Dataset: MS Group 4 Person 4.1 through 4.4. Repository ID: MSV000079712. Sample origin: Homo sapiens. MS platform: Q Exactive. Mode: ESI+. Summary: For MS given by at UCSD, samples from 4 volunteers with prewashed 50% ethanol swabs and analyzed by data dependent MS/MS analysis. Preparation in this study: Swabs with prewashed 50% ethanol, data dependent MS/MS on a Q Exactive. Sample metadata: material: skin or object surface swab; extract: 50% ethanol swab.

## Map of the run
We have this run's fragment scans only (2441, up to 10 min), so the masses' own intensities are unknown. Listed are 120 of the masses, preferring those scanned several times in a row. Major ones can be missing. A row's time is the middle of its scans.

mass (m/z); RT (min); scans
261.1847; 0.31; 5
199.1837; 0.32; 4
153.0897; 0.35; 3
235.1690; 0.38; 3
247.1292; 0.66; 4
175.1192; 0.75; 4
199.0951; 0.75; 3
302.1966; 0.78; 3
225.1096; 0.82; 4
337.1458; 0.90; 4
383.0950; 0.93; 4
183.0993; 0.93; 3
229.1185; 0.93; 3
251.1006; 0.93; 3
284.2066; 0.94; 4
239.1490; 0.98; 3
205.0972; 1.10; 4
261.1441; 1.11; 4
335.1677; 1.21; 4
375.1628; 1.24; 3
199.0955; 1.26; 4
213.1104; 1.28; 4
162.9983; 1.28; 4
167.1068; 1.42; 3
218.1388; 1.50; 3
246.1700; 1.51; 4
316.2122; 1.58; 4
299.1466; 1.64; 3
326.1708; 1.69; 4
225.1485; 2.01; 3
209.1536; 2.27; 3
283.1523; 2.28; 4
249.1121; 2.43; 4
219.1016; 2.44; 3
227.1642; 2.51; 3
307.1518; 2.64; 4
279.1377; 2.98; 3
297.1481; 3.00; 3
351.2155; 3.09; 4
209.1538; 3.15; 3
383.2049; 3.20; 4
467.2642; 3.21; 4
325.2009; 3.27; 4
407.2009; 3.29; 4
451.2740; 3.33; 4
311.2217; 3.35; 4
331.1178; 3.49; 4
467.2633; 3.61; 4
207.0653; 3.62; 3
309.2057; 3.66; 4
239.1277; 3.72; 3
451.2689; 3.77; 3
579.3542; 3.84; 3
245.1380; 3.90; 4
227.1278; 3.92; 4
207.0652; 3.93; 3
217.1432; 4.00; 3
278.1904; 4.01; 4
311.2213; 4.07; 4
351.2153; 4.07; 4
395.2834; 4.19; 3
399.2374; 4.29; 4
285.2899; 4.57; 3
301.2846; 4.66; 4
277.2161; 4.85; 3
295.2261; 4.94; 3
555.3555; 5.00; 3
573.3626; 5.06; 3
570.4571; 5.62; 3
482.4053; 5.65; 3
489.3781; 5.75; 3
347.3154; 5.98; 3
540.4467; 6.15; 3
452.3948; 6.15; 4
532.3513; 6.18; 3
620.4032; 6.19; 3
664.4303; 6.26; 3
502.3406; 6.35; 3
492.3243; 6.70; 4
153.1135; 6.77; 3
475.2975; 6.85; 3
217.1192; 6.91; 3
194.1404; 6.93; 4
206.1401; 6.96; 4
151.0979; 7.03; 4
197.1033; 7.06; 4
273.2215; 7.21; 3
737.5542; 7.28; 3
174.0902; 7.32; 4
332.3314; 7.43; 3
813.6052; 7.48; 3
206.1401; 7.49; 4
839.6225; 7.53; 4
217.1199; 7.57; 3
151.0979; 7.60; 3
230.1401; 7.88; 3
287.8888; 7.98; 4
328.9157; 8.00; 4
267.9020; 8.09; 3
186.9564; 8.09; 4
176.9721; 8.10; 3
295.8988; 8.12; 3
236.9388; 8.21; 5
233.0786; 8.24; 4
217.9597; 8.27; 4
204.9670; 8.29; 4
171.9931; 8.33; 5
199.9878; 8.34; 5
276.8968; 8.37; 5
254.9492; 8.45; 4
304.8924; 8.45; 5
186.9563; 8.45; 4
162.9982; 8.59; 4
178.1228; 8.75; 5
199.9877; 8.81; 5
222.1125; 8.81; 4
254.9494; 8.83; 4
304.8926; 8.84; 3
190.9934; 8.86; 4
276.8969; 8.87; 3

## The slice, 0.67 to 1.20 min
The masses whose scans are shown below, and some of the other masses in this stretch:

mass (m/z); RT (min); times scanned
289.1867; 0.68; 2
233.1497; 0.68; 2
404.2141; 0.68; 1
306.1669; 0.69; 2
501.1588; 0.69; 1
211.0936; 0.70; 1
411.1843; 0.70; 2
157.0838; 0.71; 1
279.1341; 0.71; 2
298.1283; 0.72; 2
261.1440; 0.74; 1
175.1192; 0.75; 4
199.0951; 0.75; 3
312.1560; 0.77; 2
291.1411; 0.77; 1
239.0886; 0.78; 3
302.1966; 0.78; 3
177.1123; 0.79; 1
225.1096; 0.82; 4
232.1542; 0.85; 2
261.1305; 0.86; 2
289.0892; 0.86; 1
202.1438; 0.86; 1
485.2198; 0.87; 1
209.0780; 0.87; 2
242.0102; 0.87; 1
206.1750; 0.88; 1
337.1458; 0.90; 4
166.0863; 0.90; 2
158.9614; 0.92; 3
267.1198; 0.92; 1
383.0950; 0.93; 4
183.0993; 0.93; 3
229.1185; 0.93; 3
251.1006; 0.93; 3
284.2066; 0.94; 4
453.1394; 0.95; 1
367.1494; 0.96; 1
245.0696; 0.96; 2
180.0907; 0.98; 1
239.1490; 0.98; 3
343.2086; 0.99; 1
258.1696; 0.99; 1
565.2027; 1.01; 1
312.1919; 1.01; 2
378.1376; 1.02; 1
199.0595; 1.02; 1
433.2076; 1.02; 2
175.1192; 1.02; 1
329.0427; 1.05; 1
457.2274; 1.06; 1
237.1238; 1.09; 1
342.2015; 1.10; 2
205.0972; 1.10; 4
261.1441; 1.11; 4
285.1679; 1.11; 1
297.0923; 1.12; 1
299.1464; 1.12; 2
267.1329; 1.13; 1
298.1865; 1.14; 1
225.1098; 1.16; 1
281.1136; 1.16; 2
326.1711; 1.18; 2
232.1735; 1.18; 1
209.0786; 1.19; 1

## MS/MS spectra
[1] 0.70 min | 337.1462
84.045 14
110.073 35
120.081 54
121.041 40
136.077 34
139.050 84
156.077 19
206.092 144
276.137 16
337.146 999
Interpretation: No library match. No confident formula. Fragments with one fitting formula: 120.081 C8H10N+. Often a marker: 120.081 (phenylalanine immonium); isomers are possible.

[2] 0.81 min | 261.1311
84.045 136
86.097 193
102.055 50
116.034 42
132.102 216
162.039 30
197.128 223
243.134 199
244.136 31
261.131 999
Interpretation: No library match. No confident formula. Fragments with one fitting formula: 102.055 C4H8NO2+, 86.097 C5H12N+, 84.045 C4H6NO+. Often a marker: 86.097 (leucine or isoleucine immonium), 84.045 (glutamate or glutamine fragment); isomers are possible.

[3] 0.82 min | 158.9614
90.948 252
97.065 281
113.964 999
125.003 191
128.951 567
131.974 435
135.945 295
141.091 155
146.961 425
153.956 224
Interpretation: Reads as salt cluster ion. Estimated probability 0.80.

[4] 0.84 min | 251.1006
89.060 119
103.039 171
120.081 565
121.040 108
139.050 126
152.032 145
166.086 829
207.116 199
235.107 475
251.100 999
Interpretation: Tentatively Pyroglutamylvaline, CC(C)C(NC(=O)C1CCC(=O)N1)C(=O)O or a related isomer (C10H16N2O4, [M+Na]+). Estimated probability 0.57. Class: Carboxylic acids and derivatives. Another ion of the same compound would help confirm this.
Assigned peaks:
  89.060: C4H9O2+
  103.039: C4H7O3+
  120.081: C8H10N+
  121.040: C6H5N2O+
  139.050: C6H7N2O2+
  152.032: C5H7NNaO3+ loss of C5H9NO
  166.086: C9H12NO2+ loss of CH4NNaO2
  251.100: C10H16N2NaO4+ precursor

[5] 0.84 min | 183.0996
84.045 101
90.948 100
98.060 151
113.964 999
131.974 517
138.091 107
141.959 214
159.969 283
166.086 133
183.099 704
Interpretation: Ion formula probably C6H11N6O+. A better scan would help confirm this. Some main peaks are unassigned, so the spectrum may be mixed.

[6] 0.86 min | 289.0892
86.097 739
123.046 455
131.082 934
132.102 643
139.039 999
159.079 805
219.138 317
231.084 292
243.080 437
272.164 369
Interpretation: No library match. No confident formula. Fragments with one fitting formula: 131.082 C5H11N2O2+, 86.097 C5H12N+. Often a marker: 86.097 (leucine or isoleucine immonium); isomers are possible.

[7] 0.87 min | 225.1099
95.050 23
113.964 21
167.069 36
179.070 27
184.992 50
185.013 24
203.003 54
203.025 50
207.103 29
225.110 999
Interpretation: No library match. No confident formula.

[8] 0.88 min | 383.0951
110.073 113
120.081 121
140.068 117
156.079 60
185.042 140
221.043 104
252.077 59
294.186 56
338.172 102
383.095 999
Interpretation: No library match. No confident formula. Mass differences fit C6H10O5 to 221.043. Fragments with one fitting formula: 120.081 C8H10N+. Often a marker: 120.081 (phenylalanine immonium); isomers are possible.

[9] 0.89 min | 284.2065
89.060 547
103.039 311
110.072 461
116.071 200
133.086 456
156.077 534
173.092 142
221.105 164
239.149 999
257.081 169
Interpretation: Likely formula C12H26O6 ([M+NH4]+, ion C12H30NO6+). Estimated probability 0.73.
Assigned peaks:
  89.060: C4H9O2+
  103.039: C4H7O3+
  133.086: C6H13O3+
  239.149: C10H23O6+ loss of C2H7N

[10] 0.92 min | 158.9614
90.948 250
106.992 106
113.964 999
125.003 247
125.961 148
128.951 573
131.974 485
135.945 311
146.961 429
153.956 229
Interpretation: Reads as salt cluster ion. Estimated probability 0.80.

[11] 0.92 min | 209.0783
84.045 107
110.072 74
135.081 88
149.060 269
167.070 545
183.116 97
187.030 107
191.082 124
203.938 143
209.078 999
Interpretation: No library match. No confident formula.

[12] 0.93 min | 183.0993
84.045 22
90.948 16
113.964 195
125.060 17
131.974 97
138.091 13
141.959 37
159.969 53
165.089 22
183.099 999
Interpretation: Ion formula probably C6H11N6O+. A better scan would help confirm this.

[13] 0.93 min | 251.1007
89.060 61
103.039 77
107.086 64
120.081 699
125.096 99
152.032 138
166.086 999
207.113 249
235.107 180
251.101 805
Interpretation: Tentatively Pyroglutamylvaline, CC(C)C(NC(=O)C1CCC(=O)N1)C(=O)O or a related isomer (C10H16N2O4, [M+Na]+). Estimated probability 0.57. Class: Carboxylic acids and derivatives. Another ion of the same compound would help confirm this.
Assigned peaks:
  89.060: C4H9O2+
  103.039: C4H7O3+
  107.086: C8H11+
  120.081: C8H10N+
  125.096: C8H13O+
  152.032: C5H7NNaO3+ loss of C5H9NO
  166.086: C9H12NO2+ loss of CH4NNaO2
  251.101: C10H16N2NaO4+ precursor

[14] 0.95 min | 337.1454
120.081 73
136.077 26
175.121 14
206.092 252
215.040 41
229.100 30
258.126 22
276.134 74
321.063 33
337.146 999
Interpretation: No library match. No confident formula. Fragments with one fitting formula: 120.081 C8H10N+. Often a marker: 120.081 (phenylalanine immonium); isomers are possible.

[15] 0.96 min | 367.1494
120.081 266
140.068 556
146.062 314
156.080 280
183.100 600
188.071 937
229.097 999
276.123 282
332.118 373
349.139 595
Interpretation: Likely formula C17H22N2O7 ([M+H]+, ion C17H23N2O7+). A better scan would help confirm this. Estimated probability 0.75.
Chance of each structure for C17H22N2O7 [M+H]+:
  1-beta-D-Glucopyranosyl-L-tryptophan, NC(Cc1cn(C2OC(CO)C(O)C(O)C2O)c2ccccc12)C(=O)O (0.12)
  something else (0.88)
Assigned peaks:
  120.081: C8H10N+
  188.071: C11H10NO2+
  229.097: C13H13N2O2+
  276.123: C15H18NO4+ loss of C2H5NO3
  349.139: C17H21N2O6+ loss of H2O

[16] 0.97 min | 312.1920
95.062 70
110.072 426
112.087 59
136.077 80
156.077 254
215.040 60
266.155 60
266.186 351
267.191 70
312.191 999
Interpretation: Likely formula C15H25N3O4 ([M+H]+, ion C15H26N3O4+). Estimated probability 0.76. Class: Carboxylic acids and derivatives.
Assigned peaks:
  110.072: C5H8N3+
  112.087: C5H10N3+
  156.077: C6H10N3O2+
  266.186: C14H24N3O2+ loss of CH2O2
  312.191: C15H26N3O4+ precursor

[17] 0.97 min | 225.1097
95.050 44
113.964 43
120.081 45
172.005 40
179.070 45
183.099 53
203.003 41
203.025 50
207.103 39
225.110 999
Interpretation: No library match. No confident formula. Mass differences fit C2H2O to 183.099. Fragments with one fitting formula: 120.081 C8H10N+. Often a marker: 120.081 (phenylalanine immonium); isomers are possible.

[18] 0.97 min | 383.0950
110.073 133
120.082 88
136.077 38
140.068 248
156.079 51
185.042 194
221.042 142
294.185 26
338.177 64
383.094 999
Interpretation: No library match. No confident formula. Mass differences fit C6H10O5 to 221.042. Fragments with one fitting formula: 136.077 C8H10NO+. Often a marker: 136.077 (tyrosine immonium); isomers are possible.

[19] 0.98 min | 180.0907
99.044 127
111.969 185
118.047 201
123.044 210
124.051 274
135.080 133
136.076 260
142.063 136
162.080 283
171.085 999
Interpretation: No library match. No confident formula. Mass differences fit H2O to 162.080.

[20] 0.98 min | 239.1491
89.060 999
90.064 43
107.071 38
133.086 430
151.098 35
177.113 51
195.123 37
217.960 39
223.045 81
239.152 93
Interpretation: Tentatively pentaethylene glycol, OCCOCCOCCOCCOCCO or a related isomer (C10H22O6, [M+H]+). Estimated probability 0.58.
Chance of each structure for C10H22O6 [M+H]+:
  pentaethylene glycol, OCCOCCOCCOCCOCCO (0.43)
  something else (0.57)
Assigned peaks:
  89.060: C4H9O2+
  133.086: C6H13O3+
  177.113: C8H17O4+ loss of C2H6O2
  239.152: C10H23O6+ precursor

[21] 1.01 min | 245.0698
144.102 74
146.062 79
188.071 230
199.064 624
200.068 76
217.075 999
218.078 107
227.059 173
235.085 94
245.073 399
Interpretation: Reads as metal adduct ion. Estimated probability 0.85.

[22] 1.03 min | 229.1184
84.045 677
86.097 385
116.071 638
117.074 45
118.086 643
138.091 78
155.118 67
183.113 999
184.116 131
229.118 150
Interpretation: Appears at about the same time as scan 4, and together they fit one molecule, C10H16N2O4, as [M+Na]+ there and [M+H]+ here. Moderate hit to Pyroglutamylvaline, CC(C)C(NC(=O)C1CCC(=O)N1)C(=O)O; C10H16N2O4 as [M+H]+. The formula is firmer than the structure. (Organic acids and derivatives / Carboxylic acids and derivatives).
Assigned peaks:
  84.045: C4H6NO+
  86.097: C5H12N+
  116.071: C5H10NO2+
  118.086: C5H12NO2+
  138.091: C8H12NO+ loss of C2H5NO3
  155.118: C8H15N2O+ loss of C2H2O3
  183.113: C9H15N2O2+ loss of CH2O2
  229.118: C10H17N2O4+ precursor

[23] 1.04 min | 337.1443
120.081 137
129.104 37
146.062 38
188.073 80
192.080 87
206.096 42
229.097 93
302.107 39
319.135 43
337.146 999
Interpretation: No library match. No confident formula. Mass differences fit H2O to 319.135, H2O + NH3 to 302.107. Fragments with one fitting formula: 120.081 C8H10N+. Often a marker: 120.081 (phenylalanine immonium); isomers are possible.

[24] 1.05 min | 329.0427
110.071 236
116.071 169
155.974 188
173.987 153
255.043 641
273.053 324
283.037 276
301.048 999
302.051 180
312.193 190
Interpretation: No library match. No confident formula. Mass differences fit CO to 301.048, CH2O2 to 283.037, C2H2O3 to 255.043. Fragments with one fitting formula: 116.071 C5H10NO2+, 110.071 C5H8N3+. Often a marker: 110.071 (histidine immonium); isomers are possible.

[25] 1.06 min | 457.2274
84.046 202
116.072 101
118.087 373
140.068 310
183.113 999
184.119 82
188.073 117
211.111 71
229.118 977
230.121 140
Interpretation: Ion formula probably C20H33N4O8+. Estimated probability 0.79. Class: Carboxylic acids and derivatives.
Assigned peaks:
  118.087: C5H12NO2+
  183.113: C9H15N2O2+
  229.118: C10H17N2O4+

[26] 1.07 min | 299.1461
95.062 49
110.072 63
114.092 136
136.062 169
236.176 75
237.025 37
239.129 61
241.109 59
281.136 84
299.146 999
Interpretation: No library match. No confident formula. Mass differences fit H2O to 281.136.

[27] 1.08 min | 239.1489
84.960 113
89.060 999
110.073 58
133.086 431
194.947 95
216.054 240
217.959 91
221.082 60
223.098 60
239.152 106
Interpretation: Tentatively pentaethylene glycol, OCCOCCOCCOCCOCCO or a related isomer (C10H22O6, [M+H]+). Estimated probability 0.58.
Chance of each structure for C10H22O6 [M+H]+:
  pentaethylene glycol, OCCOCCOCCOCCOCCO (0.43)
  something else (0.57)
Assigned peaks:
  89.060: C4H9O2+
  133.086: C6H13O3+

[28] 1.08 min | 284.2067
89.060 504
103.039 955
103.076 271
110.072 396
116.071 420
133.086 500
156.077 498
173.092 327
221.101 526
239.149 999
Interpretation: Ion formula C12H30NO6+; adduct and structure open. Estimated probability 0.96. Class: Organooxygen compounds. A better scan would help confirm this.
Assigned peaks:
  89.060: C4H9O2+
  103.039: C4H7O3+
  103.076: C5H11O2+
  133.086: C6H13O3+
  239.149: C10H23O6+ loss of C2H7N

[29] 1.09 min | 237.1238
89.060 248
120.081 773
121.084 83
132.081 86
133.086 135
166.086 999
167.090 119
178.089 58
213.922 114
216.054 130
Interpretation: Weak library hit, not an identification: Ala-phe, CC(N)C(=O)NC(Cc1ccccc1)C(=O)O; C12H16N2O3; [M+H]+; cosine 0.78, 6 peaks. Ranked ion formulas (unconfirmed): C12H17N2O3+, score 0.85. If right, neutral C12H16N2O3, [M+H]+. Under C12H17N2O3+: peaks explained: 166.086 C9H12NO2+, 132.081 C9H10N+, 120.081 C8H10N+.

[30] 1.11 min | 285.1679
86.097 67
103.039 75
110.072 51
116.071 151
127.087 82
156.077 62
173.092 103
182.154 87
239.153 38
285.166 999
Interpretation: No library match. No confident formula. Fragments with one fitting formula: 156.077 C6H10N3O2+, 127.087 C6H11N2O+, 103.039 C4H7O3+, 86.097 C5H12N+. Often a marker: 86.097 (leucine or isoleucine immonium); isomers are possible.

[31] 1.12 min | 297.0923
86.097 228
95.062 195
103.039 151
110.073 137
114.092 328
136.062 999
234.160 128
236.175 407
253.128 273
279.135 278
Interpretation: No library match. No confident formula. Fragments with one fitting formula: 114.092 C6H12NO+, 103.039 C4H7O3+, 86.097 C5H12N+. Often a marker: 86.097 (leucine or isoleucine immonium); isomers are possible.

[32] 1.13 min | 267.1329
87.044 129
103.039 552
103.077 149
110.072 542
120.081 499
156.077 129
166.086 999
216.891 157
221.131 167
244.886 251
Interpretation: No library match. No confident formula. Fragments with one fitting formula: 120.081 C8H10N+, 103.039 C4H7O3+, 87.044 C4H7O2+. Often a marker: 120.081 (phenylalanine immonium); isomers are possible.

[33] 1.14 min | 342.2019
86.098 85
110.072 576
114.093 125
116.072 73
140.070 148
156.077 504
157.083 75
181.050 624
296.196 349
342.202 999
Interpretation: Ion formula probably C16H28N3O5+. This spectrum alone may not be enough to confirm it. Estimated probability 0.62.
Assigned peaks:
  110.072: C5H8N3+
  140.070: C7H10NO2+
  156.077: C6H10N3O2+
  181.050: C9H9O4+
  296.196: C15H26N3O3+ loss of CH2O2
  342.202: C16H28N3O5+ precursor

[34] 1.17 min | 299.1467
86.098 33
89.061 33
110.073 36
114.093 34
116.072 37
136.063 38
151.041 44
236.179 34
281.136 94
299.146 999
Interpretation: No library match. No confident formula. Mass differences fit H2O to 281.136.

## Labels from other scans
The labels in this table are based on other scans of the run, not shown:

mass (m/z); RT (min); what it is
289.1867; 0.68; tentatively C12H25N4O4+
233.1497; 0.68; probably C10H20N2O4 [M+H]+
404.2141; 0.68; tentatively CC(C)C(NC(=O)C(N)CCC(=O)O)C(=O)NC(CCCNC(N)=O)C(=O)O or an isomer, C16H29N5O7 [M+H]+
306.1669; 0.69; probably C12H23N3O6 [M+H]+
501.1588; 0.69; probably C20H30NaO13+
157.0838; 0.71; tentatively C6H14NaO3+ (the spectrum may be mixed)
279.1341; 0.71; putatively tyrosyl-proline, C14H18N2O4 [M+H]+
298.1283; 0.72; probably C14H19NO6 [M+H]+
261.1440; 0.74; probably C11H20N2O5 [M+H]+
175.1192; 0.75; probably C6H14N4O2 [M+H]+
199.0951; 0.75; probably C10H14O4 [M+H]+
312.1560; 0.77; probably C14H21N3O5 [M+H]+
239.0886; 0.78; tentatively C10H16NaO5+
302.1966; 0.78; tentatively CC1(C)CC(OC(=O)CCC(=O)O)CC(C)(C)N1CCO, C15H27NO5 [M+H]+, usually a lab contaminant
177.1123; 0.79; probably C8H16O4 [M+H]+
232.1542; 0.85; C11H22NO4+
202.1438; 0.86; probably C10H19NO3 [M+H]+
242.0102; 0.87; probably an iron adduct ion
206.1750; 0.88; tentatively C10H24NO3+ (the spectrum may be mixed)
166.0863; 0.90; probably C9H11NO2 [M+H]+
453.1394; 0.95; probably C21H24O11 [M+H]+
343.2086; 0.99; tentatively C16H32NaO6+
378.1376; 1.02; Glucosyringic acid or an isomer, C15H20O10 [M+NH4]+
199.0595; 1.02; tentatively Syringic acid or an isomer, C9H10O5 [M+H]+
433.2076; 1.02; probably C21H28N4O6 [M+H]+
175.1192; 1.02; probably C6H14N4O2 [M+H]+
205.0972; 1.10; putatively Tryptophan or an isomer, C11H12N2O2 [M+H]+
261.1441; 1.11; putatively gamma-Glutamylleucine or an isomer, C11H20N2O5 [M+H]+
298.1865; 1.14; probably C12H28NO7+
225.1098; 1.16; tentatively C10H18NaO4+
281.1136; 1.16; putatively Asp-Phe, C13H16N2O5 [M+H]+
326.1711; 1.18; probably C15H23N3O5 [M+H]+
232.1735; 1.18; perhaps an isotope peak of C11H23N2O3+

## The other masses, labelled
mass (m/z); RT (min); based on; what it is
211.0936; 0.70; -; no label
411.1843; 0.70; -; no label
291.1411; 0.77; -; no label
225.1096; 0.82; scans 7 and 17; no label
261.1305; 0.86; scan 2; no label
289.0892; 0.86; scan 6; no label
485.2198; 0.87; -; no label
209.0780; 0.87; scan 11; no label
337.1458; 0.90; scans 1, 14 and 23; no label
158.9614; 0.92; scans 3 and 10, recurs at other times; probably a salt cluster ion (perhaps background, or a peak's tail)
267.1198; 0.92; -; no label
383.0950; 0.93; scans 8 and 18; no label
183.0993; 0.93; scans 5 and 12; tentatively C6H11N6O+ (the spectrum may be mixed)
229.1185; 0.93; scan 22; tentatively Pyroglutamylvaline or an isomer, C10H16N2O4 [M+H]+
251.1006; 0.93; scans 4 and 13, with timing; probably [M+Na]+ of the molecule that gives 229.1185 (tentatively Pyroglutamylvaline or an isomer)
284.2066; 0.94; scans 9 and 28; probably C12H26O6 [M+NH4]+
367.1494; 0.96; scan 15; probably C17H22N2O7 [M+H]+
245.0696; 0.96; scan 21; probably a metal adduct ion
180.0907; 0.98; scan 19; no label
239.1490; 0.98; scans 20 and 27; tentatively pentaethylene glycol or an isomer, C10H22O6 [M+H]+, usually a lab contaminant
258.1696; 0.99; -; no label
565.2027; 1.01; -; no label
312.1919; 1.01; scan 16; probably C15H25N3O4 [M+H]+
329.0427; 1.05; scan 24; no label
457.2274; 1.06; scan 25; tentatively C20H33N4O8+
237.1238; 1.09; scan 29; no label
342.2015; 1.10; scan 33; tentatively C16H28N3O5+
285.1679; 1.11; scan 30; no label
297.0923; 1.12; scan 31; no label
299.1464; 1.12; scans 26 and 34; no label
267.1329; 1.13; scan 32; no label
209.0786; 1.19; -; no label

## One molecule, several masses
- At 0.93 min, 2 masses probably come from one molecule, tentatively Pyroglutamylvaline or an isomer (C10H16N2O4): 229.1185 [M+H]+ and 251.1006 [M+Na]+.